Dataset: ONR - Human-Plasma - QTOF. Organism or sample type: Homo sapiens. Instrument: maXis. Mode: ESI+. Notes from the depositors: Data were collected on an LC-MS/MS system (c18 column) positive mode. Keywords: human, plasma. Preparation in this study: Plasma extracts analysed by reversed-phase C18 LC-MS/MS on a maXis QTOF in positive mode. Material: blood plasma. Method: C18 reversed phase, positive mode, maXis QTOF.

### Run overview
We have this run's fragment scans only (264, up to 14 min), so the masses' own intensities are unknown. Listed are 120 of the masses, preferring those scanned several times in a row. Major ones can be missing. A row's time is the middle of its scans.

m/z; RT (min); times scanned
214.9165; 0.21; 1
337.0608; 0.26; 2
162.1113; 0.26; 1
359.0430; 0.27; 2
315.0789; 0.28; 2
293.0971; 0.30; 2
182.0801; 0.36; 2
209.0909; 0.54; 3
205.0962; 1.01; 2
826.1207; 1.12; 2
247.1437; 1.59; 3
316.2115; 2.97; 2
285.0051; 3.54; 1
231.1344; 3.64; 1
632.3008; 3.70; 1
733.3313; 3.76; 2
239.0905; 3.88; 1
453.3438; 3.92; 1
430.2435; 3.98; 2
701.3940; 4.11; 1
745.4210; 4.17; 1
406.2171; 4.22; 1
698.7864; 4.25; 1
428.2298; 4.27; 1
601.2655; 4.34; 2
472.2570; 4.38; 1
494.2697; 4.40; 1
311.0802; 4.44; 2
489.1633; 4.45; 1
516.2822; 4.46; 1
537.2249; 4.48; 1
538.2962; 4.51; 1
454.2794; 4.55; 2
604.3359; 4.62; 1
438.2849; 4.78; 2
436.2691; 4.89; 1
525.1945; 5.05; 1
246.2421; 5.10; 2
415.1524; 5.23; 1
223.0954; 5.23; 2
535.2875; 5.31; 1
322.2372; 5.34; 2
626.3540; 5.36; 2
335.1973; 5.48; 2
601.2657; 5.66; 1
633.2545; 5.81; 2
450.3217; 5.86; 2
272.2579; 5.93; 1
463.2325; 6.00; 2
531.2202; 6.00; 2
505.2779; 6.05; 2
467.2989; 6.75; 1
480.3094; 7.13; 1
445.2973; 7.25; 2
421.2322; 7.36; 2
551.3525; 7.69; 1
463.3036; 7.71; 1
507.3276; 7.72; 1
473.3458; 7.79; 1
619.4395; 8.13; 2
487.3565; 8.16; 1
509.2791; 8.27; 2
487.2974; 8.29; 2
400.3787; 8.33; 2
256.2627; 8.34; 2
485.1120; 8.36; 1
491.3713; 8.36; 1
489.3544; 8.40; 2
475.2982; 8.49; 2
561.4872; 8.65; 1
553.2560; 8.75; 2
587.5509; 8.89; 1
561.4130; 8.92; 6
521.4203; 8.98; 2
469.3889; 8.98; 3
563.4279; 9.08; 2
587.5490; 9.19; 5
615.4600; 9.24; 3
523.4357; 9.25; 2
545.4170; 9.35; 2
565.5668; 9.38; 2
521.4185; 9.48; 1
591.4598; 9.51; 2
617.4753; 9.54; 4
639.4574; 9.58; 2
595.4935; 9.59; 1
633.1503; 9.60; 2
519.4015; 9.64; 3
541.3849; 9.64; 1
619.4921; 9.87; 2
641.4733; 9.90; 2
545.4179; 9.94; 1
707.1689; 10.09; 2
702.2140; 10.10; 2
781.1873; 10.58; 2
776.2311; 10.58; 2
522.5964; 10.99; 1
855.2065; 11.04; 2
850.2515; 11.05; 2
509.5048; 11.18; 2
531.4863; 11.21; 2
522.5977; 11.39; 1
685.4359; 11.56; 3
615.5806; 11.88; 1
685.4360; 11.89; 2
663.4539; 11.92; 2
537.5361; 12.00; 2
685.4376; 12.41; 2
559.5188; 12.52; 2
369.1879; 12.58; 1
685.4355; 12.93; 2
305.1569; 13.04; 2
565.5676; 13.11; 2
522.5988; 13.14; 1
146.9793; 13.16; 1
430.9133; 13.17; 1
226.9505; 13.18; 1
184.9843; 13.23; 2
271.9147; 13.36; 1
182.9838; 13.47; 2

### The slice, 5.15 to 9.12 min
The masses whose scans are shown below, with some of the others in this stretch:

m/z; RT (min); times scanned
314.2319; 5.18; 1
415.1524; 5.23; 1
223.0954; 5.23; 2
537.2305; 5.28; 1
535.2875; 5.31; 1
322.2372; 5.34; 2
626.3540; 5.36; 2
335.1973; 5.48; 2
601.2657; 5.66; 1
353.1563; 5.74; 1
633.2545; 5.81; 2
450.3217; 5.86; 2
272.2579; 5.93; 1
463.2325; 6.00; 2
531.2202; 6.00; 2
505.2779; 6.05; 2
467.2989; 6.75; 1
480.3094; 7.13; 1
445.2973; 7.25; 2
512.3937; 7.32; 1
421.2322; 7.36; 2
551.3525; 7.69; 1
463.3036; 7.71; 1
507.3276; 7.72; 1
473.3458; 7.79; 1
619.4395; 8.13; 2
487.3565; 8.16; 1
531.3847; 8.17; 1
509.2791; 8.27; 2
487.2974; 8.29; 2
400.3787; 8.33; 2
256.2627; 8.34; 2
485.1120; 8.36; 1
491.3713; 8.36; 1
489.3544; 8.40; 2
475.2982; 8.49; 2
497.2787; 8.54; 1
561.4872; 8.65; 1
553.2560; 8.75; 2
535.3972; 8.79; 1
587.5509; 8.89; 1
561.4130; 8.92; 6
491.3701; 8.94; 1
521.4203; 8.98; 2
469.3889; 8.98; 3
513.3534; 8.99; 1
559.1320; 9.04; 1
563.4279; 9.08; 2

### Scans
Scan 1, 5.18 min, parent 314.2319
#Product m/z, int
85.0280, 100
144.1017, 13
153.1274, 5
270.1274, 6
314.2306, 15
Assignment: Ion formula probably C17H32NO4+. Estimated probability 0.90. Class: Fatty Acyls.
Peak assignments:
314.2306 C17H32NO4+ precursor
153.1274 C10H17O+ (loss of C7H15NO3)
144.1017 C7H14NO2+ (loss of C10H18O2)
85.0280 C4H5O2+

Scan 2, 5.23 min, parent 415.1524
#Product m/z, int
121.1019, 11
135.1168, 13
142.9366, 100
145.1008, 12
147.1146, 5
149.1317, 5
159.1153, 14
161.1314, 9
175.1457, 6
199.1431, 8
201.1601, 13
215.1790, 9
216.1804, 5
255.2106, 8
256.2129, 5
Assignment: Fragments with one fitting formula: 161.1314 C12H17+, 159.1153 C12H15+, 149.1317 C11H17+, 145.1008 C11H13+, 135.1168 C10H15+. No confident formula. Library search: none.

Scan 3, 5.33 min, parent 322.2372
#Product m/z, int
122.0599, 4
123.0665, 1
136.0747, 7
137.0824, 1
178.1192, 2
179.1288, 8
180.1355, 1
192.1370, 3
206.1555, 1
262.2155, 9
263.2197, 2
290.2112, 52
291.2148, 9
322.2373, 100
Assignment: Tentatively methyl 12-(5-hydroxy-6-methyl-2-pyridinyl)dodecanoate, COC(=O)CCCCCCCCCCCc1ccc(O)c(C)n1 or a related isomer (C19H31NO3, [M+H]+). Estimated probability 0.51.
Ranked candidates for C19H31NO3 [M+H]+:
27% methyl 12-(5-hydroxy-6-methyl-2-pyridinyl)dodecanoate, COC(=O)CCCCCCCCCCCc1ccc(O)c(C)n1
73% not listed
Peak assignments:
322.2373 C19H32NO3+ precursor
290.2112 C18H28NO2+ (loss of CH4O)
262.2155 C17H28NO+ (loss of C2H4O2)
192.1370 C12H18NO+ (loss of C7H14O2)
136.0747 C8H10NO+ (loss of C11H22O2)
122.0599 C7H8NO+

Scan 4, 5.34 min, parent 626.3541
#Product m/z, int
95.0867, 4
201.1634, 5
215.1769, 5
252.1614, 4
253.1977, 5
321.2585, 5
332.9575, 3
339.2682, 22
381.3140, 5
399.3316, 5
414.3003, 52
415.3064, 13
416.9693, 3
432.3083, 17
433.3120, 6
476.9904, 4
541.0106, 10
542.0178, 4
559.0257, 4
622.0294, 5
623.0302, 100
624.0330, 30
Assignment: Likely formula C32H51NO11 ([M+H]+, ion C32H52NO11+). Much of the strong signal is not assigned to this ion.

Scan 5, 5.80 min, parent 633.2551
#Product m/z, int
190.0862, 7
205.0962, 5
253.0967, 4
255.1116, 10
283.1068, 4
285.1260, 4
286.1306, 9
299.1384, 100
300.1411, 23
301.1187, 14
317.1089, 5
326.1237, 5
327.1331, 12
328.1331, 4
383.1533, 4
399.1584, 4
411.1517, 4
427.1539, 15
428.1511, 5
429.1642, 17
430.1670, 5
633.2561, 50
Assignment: Ion formula probably C33H37N4O9+. Estimated probability 0.66.
Peak assignments:
633.2561 C33H37N4O9+ precursor
411.1517 C22H23N2O6+
286.1306 C19H16N3+
255.1116 C15H15N2O2+
205.0962 C11H13N2O2+
190.0862 C11H12NO2+

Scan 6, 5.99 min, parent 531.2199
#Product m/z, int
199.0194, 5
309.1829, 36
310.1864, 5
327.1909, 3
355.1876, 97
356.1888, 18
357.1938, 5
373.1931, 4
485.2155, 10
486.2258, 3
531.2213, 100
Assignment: Likely formula C26H36O10 ([M+Na]+, ion C26H36NaO10+). Estimated probability 0.90.
Peak assignments:
531.2213 C26H36NaO10+ precursor
309.1829 C21H25O2+
199.0194 C6H8NaO6+

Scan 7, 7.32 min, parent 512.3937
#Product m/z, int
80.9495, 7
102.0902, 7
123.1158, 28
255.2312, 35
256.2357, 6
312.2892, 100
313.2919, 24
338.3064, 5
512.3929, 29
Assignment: Likely formula C29H53NO6 ([M+H]+, ion C29H54NO6+). Estimated probability 0.75.
Ranked candidates for C29H53NO6 [M+H]+:
17% CCCCCCCCCCCCCC(=O)OCCN1C(C)(C)CC(OC(=O)CCC(=O)O)CC1(C)C (in silico)
83% not listed
Peak assignments:
512.3929 C29H54NO6+ precursor
312.2892 C19H38NO2+
255.2312 C16H31O2+
123.1158 C9H15+
102.0902 C5H12NO+

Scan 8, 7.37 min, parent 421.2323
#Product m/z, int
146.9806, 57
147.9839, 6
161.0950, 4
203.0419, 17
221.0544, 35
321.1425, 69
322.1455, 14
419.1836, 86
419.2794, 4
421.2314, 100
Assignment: Likely formula C18H39O7P ([M+Na]+, ion C18H39NaO7P+). Estimated probability 0.95. Class: Organic phosphoric acids and derivatives.
Ranked candidates for C18H39O7P [M+Na]+:
16% Tri(butoxyethyl)phosphate, CCCCOCCOP(=O)(OCCOCCCC)OCCOCCCC
84% not listed
Peak assignments:
421.2314 C18H39NaO7P+ precursor
321.1425 C12H27NaO6P+ (loss of C6H12O)
203.0419 C6H13NaO4P+
161.0950 C11H13O+
146.9806 C2H5NaO4P+

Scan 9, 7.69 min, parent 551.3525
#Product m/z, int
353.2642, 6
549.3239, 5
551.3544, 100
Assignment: Likely formula C29H52O8 ([M+Na]+, ion C29H52NaO8+). This ion alone may not settle the call. Estimated probability 0.85.

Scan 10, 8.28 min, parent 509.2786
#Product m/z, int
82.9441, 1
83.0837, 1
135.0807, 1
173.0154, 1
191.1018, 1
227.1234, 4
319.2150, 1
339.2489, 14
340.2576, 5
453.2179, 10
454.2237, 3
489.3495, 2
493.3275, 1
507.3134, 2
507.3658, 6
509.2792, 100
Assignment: Ion formula probably C29H43NaO4P+. This ion alone may not settle the call.

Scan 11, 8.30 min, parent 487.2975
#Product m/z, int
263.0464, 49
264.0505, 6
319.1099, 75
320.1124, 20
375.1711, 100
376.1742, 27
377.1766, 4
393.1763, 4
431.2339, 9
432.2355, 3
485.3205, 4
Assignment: [M+H]+ of C29H43O4P; best candidate, uncertain: CC(C)(C)c1cc2c(c(C(C)(C)C)c1)OP(=O)(O)Oc1c(cc(C(C)(C)C)cc1C(C)(C)C)C2.

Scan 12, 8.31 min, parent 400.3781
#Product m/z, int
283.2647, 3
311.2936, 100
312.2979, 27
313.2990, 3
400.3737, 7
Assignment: Tentatively 2-hydroxyethyl-dimethyl-(2-octadecanoyloxyethyl)azanium, CCCCCCCCCCCCCCCCCC(=O)OCC[N+](C)(C)CCO or a related isomer (C24H50NO3, [M]+). Estimated probability 0.59.
Peak assignments:
400.3737 C24H50NO3+ precursor
311.2936 C20H39O2+ (loss of C4H11NO)

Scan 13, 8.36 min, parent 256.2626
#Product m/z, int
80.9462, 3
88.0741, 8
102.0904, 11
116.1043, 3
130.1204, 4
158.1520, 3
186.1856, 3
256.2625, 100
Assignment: Likely amylamine-C11:0, CCCCCCCCCCC(=O)NCCCCC or a close isomer (C16H33NO, [M+H]+). Estimated probability 0.72. Class: Fatty Acyls.
Peak assignments:
256.2625 C16H34NO+ precursor
158.1520 C9H20NO+ (loss of C7H14)
130.1204 C7H16NO+ (loss of C9H18)
102.0904 C5H12NO+ (loss of C11H22)
88.0741 C4H10NO+ (loss of C12H24)

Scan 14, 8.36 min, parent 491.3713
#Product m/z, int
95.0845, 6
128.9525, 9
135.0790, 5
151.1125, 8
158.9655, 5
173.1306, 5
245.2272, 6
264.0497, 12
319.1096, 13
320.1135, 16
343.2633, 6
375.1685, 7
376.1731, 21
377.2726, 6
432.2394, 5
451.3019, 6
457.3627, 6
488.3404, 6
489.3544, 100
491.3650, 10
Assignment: Ion formula probably C30H51O5+.

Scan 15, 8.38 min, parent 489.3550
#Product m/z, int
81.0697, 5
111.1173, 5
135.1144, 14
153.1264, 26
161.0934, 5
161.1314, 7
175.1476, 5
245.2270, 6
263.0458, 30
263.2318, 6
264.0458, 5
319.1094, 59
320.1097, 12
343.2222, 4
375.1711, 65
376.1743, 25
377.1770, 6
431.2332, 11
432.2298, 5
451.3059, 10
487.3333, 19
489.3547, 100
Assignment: Fragments with one fitting formula: 161.1314 C12H17+, 111.1173 C8H15+, 81.0697 C6H9+. No confident formula. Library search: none.

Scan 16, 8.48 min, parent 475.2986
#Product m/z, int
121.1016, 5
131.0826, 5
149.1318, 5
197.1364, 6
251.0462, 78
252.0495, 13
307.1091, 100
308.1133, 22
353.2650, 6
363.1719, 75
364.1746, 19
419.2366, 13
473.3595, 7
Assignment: Likely formula C28H43O4P ([M+H]+, ion C28H44O4P+). Estimated probability 0.90. Class: Organic phosphoric acids and derivatives.
Peak assignments:
363.1719 C20H28O4P+ (loss of C8H16)
307.1091 C16H20O4P+ (loss of C12H24)
149.1318 C11H17+
121.1016 C9H13+

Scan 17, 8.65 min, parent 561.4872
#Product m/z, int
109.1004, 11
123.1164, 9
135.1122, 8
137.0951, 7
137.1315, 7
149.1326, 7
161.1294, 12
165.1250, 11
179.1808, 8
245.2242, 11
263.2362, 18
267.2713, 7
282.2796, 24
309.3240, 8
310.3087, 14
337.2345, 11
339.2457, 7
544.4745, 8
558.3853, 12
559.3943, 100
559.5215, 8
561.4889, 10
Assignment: Ion formula probably C36H65O4+.

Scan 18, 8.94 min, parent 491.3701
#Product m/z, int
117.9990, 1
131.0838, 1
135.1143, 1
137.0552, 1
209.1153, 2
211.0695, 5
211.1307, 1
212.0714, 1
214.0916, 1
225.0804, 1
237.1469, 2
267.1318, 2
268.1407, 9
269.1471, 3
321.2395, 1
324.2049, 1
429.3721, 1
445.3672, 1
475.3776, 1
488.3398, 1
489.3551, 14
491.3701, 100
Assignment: Ion formula probably C30H51O5+. This scan alone may not settle the call.

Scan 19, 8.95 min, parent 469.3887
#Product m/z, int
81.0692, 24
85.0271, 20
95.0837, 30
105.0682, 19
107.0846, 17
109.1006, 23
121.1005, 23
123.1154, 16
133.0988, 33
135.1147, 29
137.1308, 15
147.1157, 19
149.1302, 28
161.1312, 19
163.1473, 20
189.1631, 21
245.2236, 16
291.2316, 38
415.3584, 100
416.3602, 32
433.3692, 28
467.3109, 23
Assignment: Ion formula probably C28H53O5+. This scan alone may not settle the call. Estimated probability 0.67.
Peak assignments:
245.2236 C18H29+
189.1631 C14H21+
163.1473 C12H19+
161.1312 C12H17+
149.1302 C11H17+
147.1157 C11H15+
137.1308 C10H17+
135.1147 C10H15+
133.0988 C10H13+
123.1154 C9H15+
121.1005 C9H13+
109.1006 C8H13+
107.0846 C8H11+
105.0682 C8H9+
95.0837 C7H11+
85.0271 C4H5O2+
81.0692 C6H9+

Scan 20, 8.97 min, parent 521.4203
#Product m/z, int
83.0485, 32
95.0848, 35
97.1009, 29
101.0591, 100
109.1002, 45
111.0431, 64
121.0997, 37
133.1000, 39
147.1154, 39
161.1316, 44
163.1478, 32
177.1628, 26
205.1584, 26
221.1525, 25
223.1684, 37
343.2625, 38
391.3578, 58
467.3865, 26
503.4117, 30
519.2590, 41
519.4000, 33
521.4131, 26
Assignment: Ion formula probably C32H57O5+. This scan alone may not settle the call. Estimated probability 0.87.
Peak assignments:
521.4131 C32H57O5+ precursor
467.3865 C32H51O2+ (loss of 3 H2O)
223.1684 C14H23O2+
221.1525 C14H21O2+
205.1584 C14H21O+
177.1628 C13H21+
163.1478 C12H19+
161.1316 C12H17+
147.1154 C11H15+
133.1000 C10H13+
121.0997 C9H13+
111.0431 C6H7O2+
109.1002 C8H13+
101.0591 C5H9O2+
97.1009 C7H13+
95.0848 C7H11+
83.0485 C5H7O+

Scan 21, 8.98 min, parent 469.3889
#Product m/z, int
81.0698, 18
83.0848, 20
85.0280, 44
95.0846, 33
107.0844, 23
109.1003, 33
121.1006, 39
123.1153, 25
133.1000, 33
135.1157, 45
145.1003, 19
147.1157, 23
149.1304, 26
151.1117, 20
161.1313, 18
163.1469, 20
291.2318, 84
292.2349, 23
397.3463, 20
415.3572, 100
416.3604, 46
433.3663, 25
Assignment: Ion formula probably C28H53O5+. This scan alone may not settle the call. Estimated probability 0.67.
Peak assignments:
433.3663 C28H49O3+ (loss of 2 H2O)
415.3572 C28H47O2+ (loss of 3 H2O)
397.3463 C28H45O+
163.1469 C12H19+
161.1313 C12H17+
151.1117 C10H15O+
149.1304 C11H17+
147.1157 C11H15+
145.1003 C11H13+
135.1157 C10H15+
133.1000 C10H13+
123.1153 C9H15+
121.1006 C9H13+
109.1003 C8H13+
107.0844 C8H11+
95.0846 C7H11+
85.0280 C4H5O2+
83.0848 C6H11+
81.0698 C6H9+

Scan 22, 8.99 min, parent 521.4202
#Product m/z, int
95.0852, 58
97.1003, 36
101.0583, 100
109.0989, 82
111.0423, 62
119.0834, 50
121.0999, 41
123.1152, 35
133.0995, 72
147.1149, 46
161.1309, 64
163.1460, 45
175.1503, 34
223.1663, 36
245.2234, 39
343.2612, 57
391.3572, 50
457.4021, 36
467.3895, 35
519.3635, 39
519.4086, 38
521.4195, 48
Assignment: Ion formula probably C32H57O5+. This scan alone may not settle the call. Estimated probability 0.87.
Peak assignments:
521.4195 C32H57O5+ precursor
457.4021 C31H53O2+ (loss of CH2O2 + H2O)
391.3572 C26H47O2+ (loss of C6H10O3)
245.2234 C18H29+
223.1663 C14H23O2+
163.1460 C12H19+
161.1309 C12H17+
147.1149 C11H15+
133.0995 C10H13+
123.1152 C9H15+
121.0999 C9H13+
119.0834 C9H11+
111.0423 C6H7O2+
101.0583 C5H9O2+
97.1003 C7H13+
95.0852 C7H11+

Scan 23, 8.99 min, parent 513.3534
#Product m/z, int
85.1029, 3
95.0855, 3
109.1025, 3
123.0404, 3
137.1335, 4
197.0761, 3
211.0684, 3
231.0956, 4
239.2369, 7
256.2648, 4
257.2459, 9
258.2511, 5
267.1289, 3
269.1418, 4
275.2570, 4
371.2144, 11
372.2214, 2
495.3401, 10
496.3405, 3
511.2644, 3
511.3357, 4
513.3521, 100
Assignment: Ion formula probably C30H50NaO5+. This scan alone may not settle the call. Estimated probability 0.83.
Ranked candidates for C30H50O5 [M+Na]+:
28% Cycloastragenol, CC(C)(O)C1CCC(C)(C2C(O)CC3(C)C4CC(O)C5C(C)(C)C(O)CCC56CC46CCC23C)O1
72% not listed
Peak assignments:
513.3521 C30H50NaO5+ precursor
495.3401 C30H48NaO4+ (loss of H2O)
371.2144 C21H32NaO4+ (loss of C9H18O)
275.2570 C16H35O3+
257.2459 C16H33O2+
239.2369 C16H31O+
231.0956 C12H16NaO3+
197.0761 C8H14NaO4+
123.0404 C5H8NaO2+
95.0855 C7H11+

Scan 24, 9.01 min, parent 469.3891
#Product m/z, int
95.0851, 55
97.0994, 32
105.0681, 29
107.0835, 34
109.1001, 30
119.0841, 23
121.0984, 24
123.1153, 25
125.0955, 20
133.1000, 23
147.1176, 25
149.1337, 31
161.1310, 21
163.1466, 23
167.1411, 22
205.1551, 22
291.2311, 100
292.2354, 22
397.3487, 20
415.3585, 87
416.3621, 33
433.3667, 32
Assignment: Ion formula probably C28H53O5+. This scan alone may not settle the call. Estimated probability 0.75.
Peak assignments:
433.3667 C28H49O3+ (loss of 2 H2O)
167.1411 C11H19O+
163.1466 C12H19+
161.1310 C12H17+
133.1000 C10H13+
125.0955 C8H13O+
123.1153 C9H15+
119.0841 C9H11+
109.1001 C8H13+
107.0835 C8H11+
105.0681 C8H9+
97.0994 C7H13+
95.0851 C7H11+

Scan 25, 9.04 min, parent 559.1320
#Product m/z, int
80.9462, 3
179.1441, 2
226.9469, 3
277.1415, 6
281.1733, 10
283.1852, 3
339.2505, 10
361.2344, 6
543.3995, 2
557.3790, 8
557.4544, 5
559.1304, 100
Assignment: Reads as siloxane background ion. This scan alone may not settle the call. Estimated probability 0.93.

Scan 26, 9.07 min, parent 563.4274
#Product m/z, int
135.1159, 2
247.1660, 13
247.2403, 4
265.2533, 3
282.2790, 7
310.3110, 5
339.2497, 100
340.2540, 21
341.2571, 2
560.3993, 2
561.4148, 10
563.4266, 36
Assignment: Ion formula probably C32H60NaO6+. Estimated probability 0.59.

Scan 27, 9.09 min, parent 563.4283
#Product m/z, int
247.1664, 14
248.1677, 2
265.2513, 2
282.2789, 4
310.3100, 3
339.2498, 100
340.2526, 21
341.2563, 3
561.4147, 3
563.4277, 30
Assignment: Ion formula probably C32H60NaO6+. Estimated probability 0.59.

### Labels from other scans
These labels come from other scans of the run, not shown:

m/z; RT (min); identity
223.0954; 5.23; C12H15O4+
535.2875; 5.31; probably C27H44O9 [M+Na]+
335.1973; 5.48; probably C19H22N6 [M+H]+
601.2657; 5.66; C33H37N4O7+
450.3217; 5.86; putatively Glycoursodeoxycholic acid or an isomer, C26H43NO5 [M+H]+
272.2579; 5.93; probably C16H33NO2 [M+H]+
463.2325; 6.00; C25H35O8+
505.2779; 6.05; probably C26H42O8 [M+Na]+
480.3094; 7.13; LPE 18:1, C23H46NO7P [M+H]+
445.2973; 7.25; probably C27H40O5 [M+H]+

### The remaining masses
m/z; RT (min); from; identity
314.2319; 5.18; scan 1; tentatively C17H32NO4+
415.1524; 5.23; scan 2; unlabelled
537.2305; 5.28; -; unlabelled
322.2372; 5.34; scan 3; tentatively methyl 12-(5-hydroxy-6-methyl-2-pyridinyl)dodecanoate or an isomer, C19H31NO3 [M+H]+
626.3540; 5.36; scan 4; probably C32H51NO11 [M+H]+ (the spectrum may be mixed)
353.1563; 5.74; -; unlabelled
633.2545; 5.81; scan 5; tentatively C33H37N4O9+
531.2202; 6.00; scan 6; probably C26H36O10 [M+Na]+
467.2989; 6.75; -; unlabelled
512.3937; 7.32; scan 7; probably C29H53NO6 [M+H]+
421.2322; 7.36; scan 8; probably C18H39O7P [M+Na]+
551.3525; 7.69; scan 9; probably C29H52O8 [M+Na]+
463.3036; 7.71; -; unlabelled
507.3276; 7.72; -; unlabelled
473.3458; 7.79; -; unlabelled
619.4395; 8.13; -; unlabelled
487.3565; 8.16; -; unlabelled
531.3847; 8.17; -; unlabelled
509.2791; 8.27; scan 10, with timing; probably [M+Na]+ of the molecule that gives 487.2974 (C29H43O4P), usually a lab contaminant
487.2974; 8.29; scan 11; tentatively CC(C)(C)c1cc2c(c(C(C)(C)C)c1)OP(=O)(O)Oc1c(cc(C(C)(C)C)cc1C(C)(C)C)C2, C29H43O4P [M+H]+, usually a lab contaminant
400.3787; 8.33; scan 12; tentatively 2-hydroxyethyl-dimethyl-(2-octadecanoyloxyethyl)azanium or an isomer, C24H50NO3 [M]+, usually a lab contaminant
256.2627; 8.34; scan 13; likely amylamine-C11:0 or an isomer, C16H33NO [M+H]+
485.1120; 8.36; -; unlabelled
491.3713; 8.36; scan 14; tentatively C30H51O5+
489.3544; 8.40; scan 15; unlabelled
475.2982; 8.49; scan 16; probably C28H43O4P [M+H]+
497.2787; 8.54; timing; probably [M+Na]+ of the molecule that gives 475.2982 (C28H43O4P)
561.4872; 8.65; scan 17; tentatively C36H65O4+
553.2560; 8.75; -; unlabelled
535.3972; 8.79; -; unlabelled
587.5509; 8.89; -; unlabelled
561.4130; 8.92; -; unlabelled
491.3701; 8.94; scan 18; tentatively C30H51O5+
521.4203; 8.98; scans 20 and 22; tentatively C32H57O5+
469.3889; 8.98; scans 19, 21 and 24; tentatively C28H53O5+
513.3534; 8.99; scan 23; tentatively C30H50NaO5+
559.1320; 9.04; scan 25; probably a siloxane background ion
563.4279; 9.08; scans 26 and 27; tentatively C32H60NaO6+

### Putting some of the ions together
- At 8.29 min, 2 masses probably come from one molecule, tentatively CC(C)(C)c1cc2c(c(C(C)(C)C)c1)OP(=O)(O)Oc1c(cc(C(C)(C)C)cc1C(C)(C)C)C2 (C29H43O4P), usually a lab contaminant: 487.2974 [M+H]+ and 509.2791 [M+Na]+.
- At 8.49 min, 2 masses probably come from one molecule, C28H43O4P: 475.2982 [M+H]+ and 497.2787 [M+Na]+.